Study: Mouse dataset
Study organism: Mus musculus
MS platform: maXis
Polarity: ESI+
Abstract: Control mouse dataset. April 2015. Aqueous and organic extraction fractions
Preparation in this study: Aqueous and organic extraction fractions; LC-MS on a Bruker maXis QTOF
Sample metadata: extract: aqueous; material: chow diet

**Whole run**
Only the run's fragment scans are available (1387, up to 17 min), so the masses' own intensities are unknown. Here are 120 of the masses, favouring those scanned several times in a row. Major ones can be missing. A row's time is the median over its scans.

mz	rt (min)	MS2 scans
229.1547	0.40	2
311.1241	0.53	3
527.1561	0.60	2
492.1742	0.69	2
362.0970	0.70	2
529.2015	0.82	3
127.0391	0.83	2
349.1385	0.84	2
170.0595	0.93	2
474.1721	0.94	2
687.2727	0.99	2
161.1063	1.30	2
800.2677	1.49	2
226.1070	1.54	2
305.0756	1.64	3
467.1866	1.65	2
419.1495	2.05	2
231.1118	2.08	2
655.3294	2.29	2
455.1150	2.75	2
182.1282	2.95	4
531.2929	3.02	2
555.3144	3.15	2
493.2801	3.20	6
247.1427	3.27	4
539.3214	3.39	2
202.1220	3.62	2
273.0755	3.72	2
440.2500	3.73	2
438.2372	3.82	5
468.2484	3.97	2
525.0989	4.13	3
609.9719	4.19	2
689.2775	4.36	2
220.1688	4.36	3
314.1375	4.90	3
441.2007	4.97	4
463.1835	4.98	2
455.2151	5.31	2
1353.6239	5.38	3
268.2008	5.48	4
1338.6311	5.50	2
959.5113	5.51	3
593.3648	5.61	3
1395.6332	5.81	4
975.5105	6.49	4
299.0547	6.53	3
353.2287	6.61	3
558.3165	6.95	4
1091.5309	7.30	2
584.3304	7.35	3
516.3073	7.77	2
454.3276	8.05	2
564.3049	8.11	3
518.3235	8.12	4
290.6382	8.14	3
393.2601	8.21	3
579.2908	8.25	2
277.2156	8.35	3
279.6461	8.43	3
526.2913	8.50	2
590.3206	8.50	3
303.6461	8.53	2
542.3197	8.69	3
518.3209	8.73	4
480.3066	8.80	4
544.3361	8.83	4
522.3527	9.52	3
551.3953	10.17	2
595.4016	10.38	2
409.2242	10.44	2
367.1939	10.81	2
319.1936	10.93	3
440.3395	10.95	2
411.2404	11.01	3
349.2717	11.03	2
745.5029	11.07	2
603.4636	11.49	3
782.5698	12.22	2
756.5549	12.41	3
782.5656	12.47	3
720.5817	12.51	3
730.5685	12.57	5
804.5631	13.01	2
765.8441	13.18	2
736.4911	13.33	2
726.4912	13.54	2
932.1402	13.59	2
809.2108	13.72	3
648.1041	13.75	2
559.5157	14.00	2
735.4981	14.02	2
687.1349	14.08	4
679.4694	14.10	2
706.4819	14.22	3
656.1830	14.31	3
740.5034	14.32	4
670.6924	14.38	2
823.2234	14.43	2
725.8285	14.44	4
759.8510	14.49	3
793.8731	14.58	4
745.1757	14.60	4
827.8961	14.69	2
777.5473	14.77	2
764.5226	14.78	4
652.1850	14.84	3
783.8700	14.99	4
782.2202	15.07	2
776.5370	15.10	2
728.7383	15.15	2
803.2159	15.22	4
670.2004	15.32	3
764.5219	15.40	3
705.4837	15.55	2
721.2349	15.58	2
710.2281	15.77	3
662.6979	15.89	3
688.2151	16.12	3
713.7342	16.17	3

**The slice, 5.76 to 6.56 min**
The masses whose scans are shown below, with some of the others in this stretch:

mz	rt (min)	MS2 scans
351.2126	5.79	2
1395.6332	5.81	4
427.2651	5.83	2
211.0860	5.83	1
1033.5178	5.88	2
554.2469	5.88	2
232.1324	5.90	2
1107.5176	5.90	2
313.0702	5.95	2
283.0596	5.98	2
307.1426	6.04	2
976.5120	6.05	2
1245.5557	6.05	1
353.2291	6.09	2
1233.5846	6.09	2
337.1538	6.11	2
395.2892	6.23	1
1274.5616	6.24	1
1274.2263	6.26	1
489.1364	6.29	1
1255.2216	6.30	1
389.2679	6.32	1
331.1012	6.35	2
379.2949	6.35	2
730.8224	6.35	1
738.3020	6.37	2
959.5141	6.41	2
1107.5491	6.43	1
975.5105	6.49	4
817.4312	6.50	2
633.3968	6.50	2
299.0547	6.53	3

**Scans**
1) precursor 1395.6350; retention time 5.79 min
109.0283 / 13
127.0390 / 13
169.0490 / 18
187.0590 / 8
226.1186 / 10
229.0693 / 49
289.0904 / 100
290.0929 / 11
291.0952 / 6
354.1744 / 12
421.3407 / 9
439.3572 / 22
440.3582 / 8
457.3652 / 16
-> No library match. No confident formula. By mass alone: 127.0390 C6H7O3+, 109.0283 C6H5O2+.

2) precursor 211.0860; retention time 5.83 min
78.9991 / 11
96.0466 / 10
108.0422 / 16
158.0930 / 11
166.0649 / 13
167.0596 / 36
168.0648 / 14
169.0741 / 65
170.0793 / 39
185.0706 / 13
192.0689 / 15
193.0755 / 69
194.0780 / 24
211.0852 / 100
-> C13H11N2O+; most likely C13H10N2O as [M+H]+. No structure assigned.

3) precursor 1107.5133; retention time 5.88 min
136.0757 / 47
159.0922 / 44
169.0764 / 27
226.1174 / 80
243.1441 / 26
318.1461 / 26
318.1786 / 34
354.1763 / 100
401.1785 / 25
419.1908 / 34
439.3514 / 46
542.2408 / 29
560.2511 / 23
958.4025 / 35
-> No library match. No confident formula. By mass alone: 136.0757 C8H10NO+. Possible markers: 136.0757 (tyrosine immonium).

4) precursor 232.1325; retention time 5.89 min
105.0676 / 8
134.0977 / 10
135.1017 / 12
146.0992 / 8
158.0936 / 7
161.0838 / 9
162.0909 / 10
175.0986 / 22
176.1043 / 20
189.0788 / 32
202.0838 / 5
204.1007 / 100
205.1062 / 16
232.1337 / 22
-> Ion formula probably C14H18NO2+. The call may need more than this one scan. (p = 0.80).
Candidates for C14H17NO2 [M+H]+, with the chance of each: 0.12 6-ethoxy-2,2,4-trimethylquinolin-8-one, CCOC1=CC(=O)C2=NC(C)(C)C=C(C)C2=C1 | 0.88 none of these
Assigned peaks: 232.1337 C14H18NO2+ precursor | 204.1007 C12H14NO2+ (C2H4 lost) | 189.0788 C11H11NO2+• | 175.0986 C11H13NO+• | 162.0909 C10H12NO+ (C4H6O lost)

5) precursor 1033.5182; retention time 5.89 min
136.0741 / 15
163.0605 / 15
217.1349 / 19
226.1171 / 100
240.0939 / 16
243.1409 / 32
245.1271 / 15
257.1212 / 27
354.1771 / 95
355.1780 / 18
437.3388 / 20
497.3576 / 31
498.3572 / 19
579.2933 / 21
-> Ion formula probably C50H81O22+. A better scan would help confirm this.

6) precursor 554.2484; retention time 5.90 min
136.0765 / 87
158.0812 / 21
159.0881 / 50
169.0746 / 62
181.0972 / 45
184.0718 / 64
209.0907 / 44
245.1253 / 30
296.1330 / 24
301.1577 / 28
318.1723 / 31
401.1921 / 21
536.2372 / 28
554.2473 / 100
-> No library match. No confident formula. Precursor loses H2O to 536.2372. By mass alone: 158.0812 C7H12NO3+.

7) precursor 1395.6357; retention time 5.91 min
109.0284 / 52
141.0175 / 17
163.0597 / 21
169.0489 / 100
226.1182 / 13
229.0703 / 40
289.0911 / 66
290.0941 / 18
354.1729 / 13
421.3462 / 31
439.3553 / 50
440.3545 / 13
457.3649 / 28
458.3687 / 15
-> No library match. No confident formula. By mass alone: 109.0284 C6H5O2+.

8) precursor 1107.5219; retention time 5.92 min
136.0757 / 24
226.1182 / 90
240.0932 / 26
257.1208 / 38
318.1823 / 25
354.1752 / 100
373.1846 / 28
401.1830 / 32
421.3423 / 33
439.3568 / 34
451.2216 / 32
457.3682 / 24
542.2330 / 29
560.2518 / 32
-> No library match. No confident formula. By mass alone: 136.0757 C8H10NO+. Possible markers: 136.0757 (tyrosine immonium).

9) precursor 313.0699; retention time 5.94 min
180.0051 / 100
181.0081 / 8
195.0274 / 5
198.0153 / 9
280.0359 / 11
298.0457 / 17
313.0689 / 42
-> C17H13O6+; most likely C17H12O6 as [M+H]+. No structure assigned. (p = 1.00).
Candidates for C17H12O6 [M+H]+, with the chance of each: 0.49 Betavulgarin, COc1c2c(cc3occ(-c4ccccc4O)c(=O)c13)OCO2 | 0.51 none of these
Assigned peaks: 313.0689 C17H13O6+ precursor | 298.0457 C16H10O6+• | 195.0274 C9H7O5+

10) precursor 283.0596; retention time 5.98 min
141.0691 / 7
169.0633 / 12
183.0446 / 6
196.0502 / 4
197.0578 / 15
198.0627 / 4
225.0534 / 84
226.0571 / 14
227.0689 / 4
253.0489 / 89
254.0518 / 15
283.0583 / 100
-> C16H11O5+; most likely C16H10O5 as [M+H]+. No structure assigned. (p = 0.96). Likely class: Isoflavonoids.
Candidates for C16H10O5 [M+H]+, with the chance of each: 0.21 Pseudobaptigenin, O=c1c(-c2ccc3c(c2)OCO3)coc2cc(O)ccc12 | 0.06 Dehydromaackiain, Oc1ccc2c(c1)OCc1c-2oc2cc3c(cc12)OCO3 | 0.73 none of these
Assigned peaks: 283.0583 C16H11O5+ precursor | 253.0489 C15H9O4+ (CH2O lost) | 227.0689 C14H11O3+ (C2O2 lost) | 225.0534 C14H9O3+ (C2H2O2 lost) | 183.0446 C12H7O2+

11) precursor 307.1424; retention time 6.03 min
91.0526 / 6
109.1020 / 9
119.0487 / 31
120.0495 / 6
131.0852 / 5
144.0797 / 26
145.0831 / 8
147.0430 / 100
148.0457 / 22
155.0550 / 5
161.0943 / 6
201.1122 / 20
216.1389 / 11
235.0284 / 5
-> Ion formula probably C19H19N2O2+. (p = 0.58).
Candidates for C19H18N2O2 [M+H]+, with the chance of each: 0.44 O=C(C=Cc1ccc(O)cc1)NCCc1c[nH]c2ccccc12 | 0.56 none of these
Assigned peaks: 147.0430 C9H7O2+ | 144.0797 C10H10N+ | 131.0852 C10H11+ | 119.0487 C8H7O+

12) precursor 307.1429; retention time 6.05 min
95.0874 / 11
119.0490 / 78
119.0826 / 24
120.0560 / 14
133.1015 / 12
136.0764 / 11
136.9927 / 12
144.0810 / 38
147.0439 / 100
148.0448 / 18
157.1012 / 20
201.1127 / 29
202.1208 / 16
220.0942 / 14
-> C19H19N2O2+; most likely C19H18N2O2 as [M+H]+. No structure assigned. (p = 0.81). Likely class: Indoles and derivatives.
Candidates for C19H18N2O2 [M+H]+, with the chance of each: 0.39 O=C(C=Cc1ccc(O)cc1)NCCc1c[nH]c2ccccc12 | 0.08 O=C(C=Cc1cccc(O)c1)NCCc1c[nH]c2ccccc12 | 0.53 none of these
Assigned peaks: 157.1012 C12H13+ | 147.0439 C9H7O2+ | 144.0810 C10H10N+ | 133.1015 C10H13+ | 120.0560 C8H8O+• | 119.0490 C8H7O+

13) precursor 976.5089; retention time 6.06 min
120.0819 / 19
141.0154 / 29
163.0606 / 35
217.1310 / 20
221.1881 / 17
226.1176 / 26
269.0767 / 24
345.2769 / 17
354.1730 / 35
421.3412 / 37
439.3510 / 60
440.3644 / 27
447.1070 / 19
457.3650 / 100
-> Ion formula probably C47H78NO20+. (p = 0.64).
Assigned peaks: 457.3650 C30H49O3+ | 447.1070 C25H19O8+ | 440.3644 C30H48O2+• | 354.1730 C14H28NO9+ | 345.2769 C23H37O2+ | 221.1881 C15H25O+ | 163.0606 C6H11O5+

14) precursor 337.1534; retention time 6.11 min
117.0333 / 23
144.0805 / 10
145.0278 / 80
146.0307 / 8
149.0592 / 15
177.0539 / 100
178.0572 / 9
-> Likely COc1cc(C=CC(=O)NCCc2c[nH]c3ccccc23)ccc1O (C20H20N2O3, [M+H]+). (p = 0.73).
Candidates for C20H20N2O3 [M+H]+, with the chance of each: 0.73 COc1cc(C=CC(=O)NCCc2c[nH]c3ccccc23)ccc1O | 0.27 none of these
Assigned peaks: 177.0539 C10H9O3+ feruloyl acylium | 149.0592 C9H9O2+ (piece *C=Cc1ccc(O)c(OC)c1) | 145.0278 C9H5O2+ | 144.0805 C10H10N+ (piece *CCc1c[nH]c2ccccc12) | 117.0333 C8H5O+

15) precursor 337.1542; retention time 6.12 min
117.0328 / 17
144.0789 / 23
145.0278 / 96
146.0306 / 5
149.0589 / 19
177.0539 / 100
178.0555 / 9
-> Likely COc1cc(C=CC(=O)NCCc2c[nH]c3ccccc23)ccc1O (C20H20N2O3, [M+H]+). (p = 0.73).
Candidates for C20H20N2O3 [M+H]+, with the chance of each: 0.73 COc1cc(C=CC(=O)NCCc2c[nH]c3ccccc23)ccc1O | 0.27 none of these
Assigned peaks: 177.0539 C10H9O3+ feruloyl acylium | 149.0589 C9H9O2+ (piece *C=Cc1ccc(O)c(OC)c1) | 145.0278 C9H5O2+ | 117.0328 C8H5O+

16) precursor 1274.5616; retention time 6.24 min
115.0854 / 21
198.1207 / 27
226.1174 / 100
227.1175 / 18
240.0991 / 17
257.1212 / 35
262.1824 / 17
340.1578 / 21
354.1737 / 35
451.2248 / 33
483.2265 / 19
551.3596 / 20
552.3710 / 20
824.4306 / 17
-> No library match. No confident formula. By mass alone: 115.0854 C5H11N2O+.

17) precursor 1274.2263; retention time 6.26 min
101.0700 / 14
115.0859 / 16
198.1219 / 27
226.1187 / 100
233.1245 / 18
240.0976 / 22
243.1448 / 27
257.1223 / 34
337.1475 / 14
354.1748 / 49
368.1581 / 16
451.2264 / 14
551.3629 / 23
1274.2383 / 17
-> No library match. No confident formula. By mass alone: 115.0859 C5H11N2O+, 101.0700 C4H9N2O+.

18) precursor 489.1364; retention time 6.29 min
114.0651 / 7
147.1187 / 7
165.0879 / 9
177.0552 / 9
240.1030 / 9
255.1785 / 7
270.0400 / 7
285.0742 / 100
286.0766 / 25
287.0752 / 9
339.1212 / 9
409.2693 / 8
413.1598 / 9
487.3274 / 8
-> Ion formula probably C24H25O11+. (p = 0.79).
Assigned peaks: 339.1212 C20H19O5+ | 287.0752 C12H15O8+ | 285.0742 C16H13O5+ | 177.0552 C10H9O3+

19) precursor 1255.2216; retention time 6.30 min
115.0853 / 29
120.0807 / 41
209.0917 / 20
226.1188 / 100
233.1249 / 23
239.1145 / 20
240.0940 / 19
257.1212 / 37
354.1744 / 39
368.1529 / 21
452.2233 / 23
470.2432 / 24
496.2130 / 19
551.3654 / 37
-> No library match. No confident formula. By mass alone: 120.0807 C8H10N+. Possible markers: 120.0807 (phenylalanine immonium).

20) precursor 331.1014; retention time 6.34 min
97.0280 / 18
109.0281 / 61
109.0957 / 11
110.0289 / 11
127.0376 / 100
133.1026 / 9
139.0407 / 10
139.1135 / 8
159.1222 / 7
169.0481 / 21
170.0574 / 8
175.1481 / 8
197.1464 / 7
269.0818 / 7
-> Ion formula probably C14H19O9+.

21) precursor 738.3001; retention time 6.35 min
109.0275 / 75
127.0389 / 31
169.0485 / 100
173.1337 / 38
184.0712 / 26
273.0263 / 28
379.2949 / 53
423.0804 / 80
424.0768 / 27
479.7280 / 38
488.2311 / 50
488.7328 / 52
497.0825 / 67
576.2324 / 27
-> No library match. No confident formula. By mass alone: 127.0389 C6H7O3+.

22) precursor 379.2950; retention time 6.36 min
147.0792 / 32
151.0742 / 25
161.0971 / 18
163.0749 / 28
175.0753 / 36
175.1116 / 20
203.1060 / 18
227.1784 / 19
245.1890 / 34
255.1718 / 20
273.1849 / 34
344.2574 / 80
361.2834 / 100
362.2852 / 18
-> C22H39N2O3+; most likely C22H38N2O3 as [M+H]+. No structure assigned. (p = 0.77).
Assigned peaks: 361.2834 C22H37N2O2+ (H2O lost) | 344.2574 C22H34NO2+ (H2O + NH3 lost) | 245.1890 C17H25O+ | 203.1060 C13H15O2+ | 175.1116 C12H15O+ | 175.0753 C11H11O2+ | 163.0749 C10H11O2+ | 151.0742 C9H11O2+ | 147.0792 C10H11O+

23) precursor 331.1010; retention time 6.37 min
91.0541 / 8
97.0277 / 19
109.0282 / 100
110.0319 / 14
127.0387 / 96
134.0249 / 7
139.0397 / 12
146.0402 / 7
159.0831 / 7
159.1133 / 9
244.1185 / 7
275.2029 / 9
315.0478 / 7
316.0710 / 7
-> C14H19O9+; most likely C14H18O9 as [M+H]+. No structure assigned. (p = 0.78).
Assigned peaks: 127.0387 C6H7O3+ | 109.0282 C6H5O2+ | 97.0277 C5H5O2+ | 91.0541 C7H7+

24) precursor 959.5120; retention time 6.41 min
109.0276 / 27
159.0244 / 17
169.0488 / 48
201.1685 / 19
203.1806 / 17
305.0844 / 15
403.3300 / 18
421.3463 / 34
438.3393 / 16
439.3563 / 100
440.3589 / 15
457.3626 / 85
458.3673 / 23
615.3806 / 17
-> The ion is C48H79O19+. A better scan would help confirm this.

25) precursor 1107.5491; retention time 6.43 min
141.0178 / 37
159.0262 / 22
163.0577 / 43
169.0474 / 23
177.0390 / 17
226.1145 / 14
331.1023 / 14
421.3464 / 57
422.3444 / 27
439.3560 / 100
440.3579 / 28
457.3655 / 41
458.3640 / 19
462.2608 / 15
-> [M+H]+ of C53H86O24; a weak lead is Soyasaponin A2, CC1(C)CC2C3=CCC4C5(C)CCC(OC6OC(C(=O)O)C(O)C(O)C6OC6OC(CO)C(O)C(O)C6O)C(C)(CO)C5CCC4(C)C3(C)CCC2(C)C(OC2OCC(O)C(OC3OC(CO)C(O)C(O)C3O)C2O)C1O or something close to it. (p = 0.51).
Assigned peaks: 462.2608 C26H38O7+• | 457.3655 C30H49O3+ | 439.3560 C30H47O2+ | 421.3464 C30H45O+ | 331.1023 C14H19O9+ | 177.0390 C6H9O6+ | 141.0178 C6H5O4+

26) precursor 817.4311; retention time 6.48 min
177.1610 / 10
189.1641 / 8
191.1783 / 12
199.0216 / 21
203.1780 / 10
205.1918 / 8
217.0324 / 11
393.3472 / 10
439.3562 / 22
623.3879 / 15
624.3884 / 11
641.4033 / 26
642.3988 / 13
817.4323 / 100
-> Likely Wedelin, CC1(C)CCC2(C(=O)OC3OC(CO)C(O)C(O)C3O)CCC3(C)C(=CCC4C5(C)CCC(OC6OC(C(=O)O)C(O)C(O)C6O)C(C)(C)C5CCC43C)C2C1 or a close isomer (C42H66O14, [M+Na]+). (p = 0.79).
Candidates for C42H66O14 [M+Na]+, with the chance of each: 0.25 Wedelin, CC1(C)CCC2(C(=O)OC3OC(CO)C(O)C(O)C3O)CCC3(C)C(=CCC4C5(C)CCC(OC6OC(C(=O)O)C(O)C(O)C6O)C(C)(C)C5CCC43C)C2C1 | 0.14 CC1CCC2(C(=O)OC3OC(CO)C(O)C(O)C3O)CCC3(C)C(=CCC4C5(C)CCC(OC6OC(C(=O)O)C(O)C(O)C6O)C(C)(C)C5CCC43C)C2C1C | 0.06 CC1(C(=O)OC2OC(CO)C(O)C(O)C2O)CCC2(C)CCC3(C)C(=CCC4C5(C)CCC(OC6OC(C(=O)O)C(O)C(O)C6O)C(C)(C)C5CCC43C)C2C1 | 0.55 none of these
Assigned peaks: 817.4323 C42H66NaO14+ precursor | 642.3988 C34H58O11+• | 624.3884 C34H56O10+• | 623.3879 C36H56NaO7+ | 203.1780 C15H23+ | 199.0216 C6H8NaO6+ | 191.1783 C14H23+ | 189.1641 C14H21+

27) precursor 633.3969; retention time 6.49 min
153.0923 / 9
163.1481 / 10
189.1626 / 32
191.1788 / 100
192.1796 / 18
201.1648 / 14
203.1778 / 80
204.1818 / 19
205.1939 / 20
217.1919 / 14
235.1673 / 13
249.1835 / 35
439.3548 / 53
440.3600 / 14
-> Likely Calenduloside E, CC1(C)CCC2(C(=O)O)CCC3(C)C(=CCC4C5(C)CCC(OC6OC(C(=O)O)C(O)C(O)C6O)C(C)(C)C5CCC43C)C2C1 or a close isomer (C36H56O9, [M+H]+). (p = 0.79). Likely class: Prenol lipids.
Assigned peaks: 439.3548 C30H47O2+ | 249.1835 C16H25O2+ | 235.1673 C15H23O2+ | 205.1939 C15H25+ | 203.1778 C15H23+ | 191.1788 C14H23+ | 189.1626 C14H21+ | 163.1481 C12H19+

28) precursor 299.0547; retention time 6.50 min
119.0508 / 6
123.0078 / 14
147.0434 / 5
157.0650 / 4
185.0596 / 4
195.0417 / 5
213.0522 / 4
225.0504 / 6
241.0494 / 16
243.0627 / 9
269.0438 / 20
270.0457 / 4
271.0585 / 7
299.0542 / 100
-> Tentatively Irilone, O=c1c(-c2ccc(O)cc2)coc2cc3c(c(O)c12)OCO3 (C16H10O6, [M+H]+). (p = 0.62). Likely class: Isoflavonoids.
Candidates for C16H10O6 [M+H]+, with the chance of each: 0.62 Irilone, O=c1c(-c2ccc(O)cc2)coc2cc3c(c(O)c12)OCO3 | 0.03 8,9-dihydroxy-7-phenyl-[1,3]dioxolo[4,5-g]chromen-6-one, O=c1oc2cc3c(c(O)c2c(O)c1-c1ccccc1)OCO3 | 0.35 none of these
Assigned peaks: 299.0542 C16H11O6+ precursor | 271.0585 C15H11O5+ (CO lost) | 269.0438 C15H9O5+ (CH2O lost) | 241.0494 C14H9O4+ (C2H2O2 lost) | 185.0596 C12H9O2+ | 147.0434 C9H7O2+

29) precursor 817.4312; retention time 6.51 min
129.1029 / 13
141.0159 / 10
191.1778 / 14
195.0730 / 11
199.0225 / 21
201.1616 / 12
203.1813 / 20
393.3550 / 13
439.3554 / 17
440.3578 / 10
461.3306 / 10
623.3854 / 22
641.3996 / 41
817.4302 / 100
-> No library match. No confident formula. Precursor loses C6H8O6 to 641.3996.

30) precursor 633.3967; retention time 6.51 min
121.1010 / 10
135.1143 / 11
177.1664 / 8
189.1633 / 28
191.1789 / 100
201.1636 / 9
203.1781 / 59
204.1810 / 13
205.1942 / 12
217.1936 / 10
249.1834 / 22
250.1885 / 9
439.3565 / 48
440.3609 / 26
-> Likely Calenduloside E, CC1(C)CCC2(C(=O)O)CCC3(C)C(=CCC4C5(C)CCC(OC6OC(C(=O)O)C(O)C(O)C6O)C(C)(C)C5CCC43C)C2C1 or a close isomer (C36H56O9, [M+H]+). (p = 0.78). Likely class: Prenol lipids.
Assigned peaks: 439.3565 C30H47O2+ | 249.1834 C16H25O2+ | 217.1936 C16H25+ | 205.1942 C15H25+ | 203.1781 C15H23+ | 201.1636 C15H21+ | 191.1789 C14H23+ | 189.1633 C14H21+ | 121.1010 C9H13+

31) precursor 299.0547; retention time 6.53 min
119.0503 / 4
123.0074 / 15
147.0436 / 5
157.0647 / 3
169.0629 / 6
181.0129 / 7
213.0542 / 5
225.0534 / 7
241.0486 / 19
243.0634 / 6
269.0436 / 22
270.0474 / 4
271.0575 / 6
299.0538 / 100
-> Tentatively Irilone, O=c1c(-c2ccc(O)cc2)coc2cc3c(c(O)c12)OCO3 (C16H10O6, [M+H]+). (p = 0.63). Likely class: Isoflavonoids.
Candidates for C16H10O6 [M+H]+, with the chance of each: 0.63 Irilone, O=c1c(-c2ccc(O)cc2)coc2cc3c(c(O)c12)OCO3 | 0.03 8,9-dihydroxy-7-phenyl-[1,3]dioxolo[4,5-g]chromen-6-one, O=c1oc2cc3c(c(O)c2c(O)c1-c1ccccc1)OCO3 | 0.34 none of these
Assigned peaks: 299.0538 C16H11O6+ precursor | 269.0436 C15H9O5+ (CH2O lost) | 243.0634 C14H11O4+ (C2O2 lost) | 241.0486 C14H9O4+ (C2H2O2 lost) | 225.0534 C14H9O3+ (C2H2O3 lost) | 213.0542 C13H9O3+ (C3H2O3 lost) | 181.0129 C8H5O5+ | 147.0436 C9H7O2+

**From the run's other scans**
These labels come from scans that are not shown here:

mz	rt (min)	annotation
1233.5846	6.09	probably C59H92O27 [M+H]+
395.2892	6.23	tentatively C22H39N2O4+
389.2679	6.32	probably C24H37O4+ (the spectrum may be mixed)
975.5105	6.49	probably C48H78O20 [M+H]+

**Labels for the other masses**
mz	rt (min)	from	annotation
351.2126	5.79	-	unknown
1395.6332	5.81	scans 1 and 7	unknown
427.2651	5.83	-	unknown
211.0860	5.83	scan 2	probably C13H10N2O [M+H]+
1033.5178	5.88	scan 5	tentatively C50H81O22+
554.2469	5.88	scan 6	unknown
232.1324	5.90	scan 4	tentatively C14H18NO2+
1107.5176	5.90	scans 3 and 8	unknown
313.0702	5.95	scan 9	probably C17H12O6 [M+H]+
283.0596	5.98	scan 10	probably C16H10O5 [M+H]+
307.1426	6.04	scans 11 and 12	probably C19H18N2O2 [M+H]+
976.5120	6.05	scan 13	tentatively C47H78NO20+
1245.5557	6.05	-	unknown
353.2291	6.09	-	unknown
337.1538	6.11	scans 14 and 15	likely COc1cc(C=CC(=O)NCCc2c[nH]c3ccccc23)ccc1O, C20H20N2O3 [M+H]+
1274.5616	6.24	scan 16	unknown
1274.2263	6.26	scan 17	unknown
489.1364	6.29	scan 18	tentatively C24H25O11+
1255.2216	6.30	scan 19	unknown
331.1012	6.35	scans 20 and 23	probably C14H18O9 [M+H]+
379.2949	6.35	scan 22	probably C22H38N2O3 [M+H]+
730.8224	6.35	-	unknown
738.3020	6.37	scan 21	unknown
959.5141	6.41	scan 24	probably C48H79O19+
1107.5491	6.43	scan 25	tentatively Soyasaponin A2 or an isomer, C53H86O24 [M+H]+
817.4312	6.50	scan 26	likely Wedelin or an isomer, C42H66O14 [M+Na]+
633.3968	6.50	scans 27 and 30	likely Calenduloside E or an isomer, C36H56O9 [M+H]+
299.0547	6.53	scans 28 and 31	tentatively Irilone, C16H10O6 [M+H]+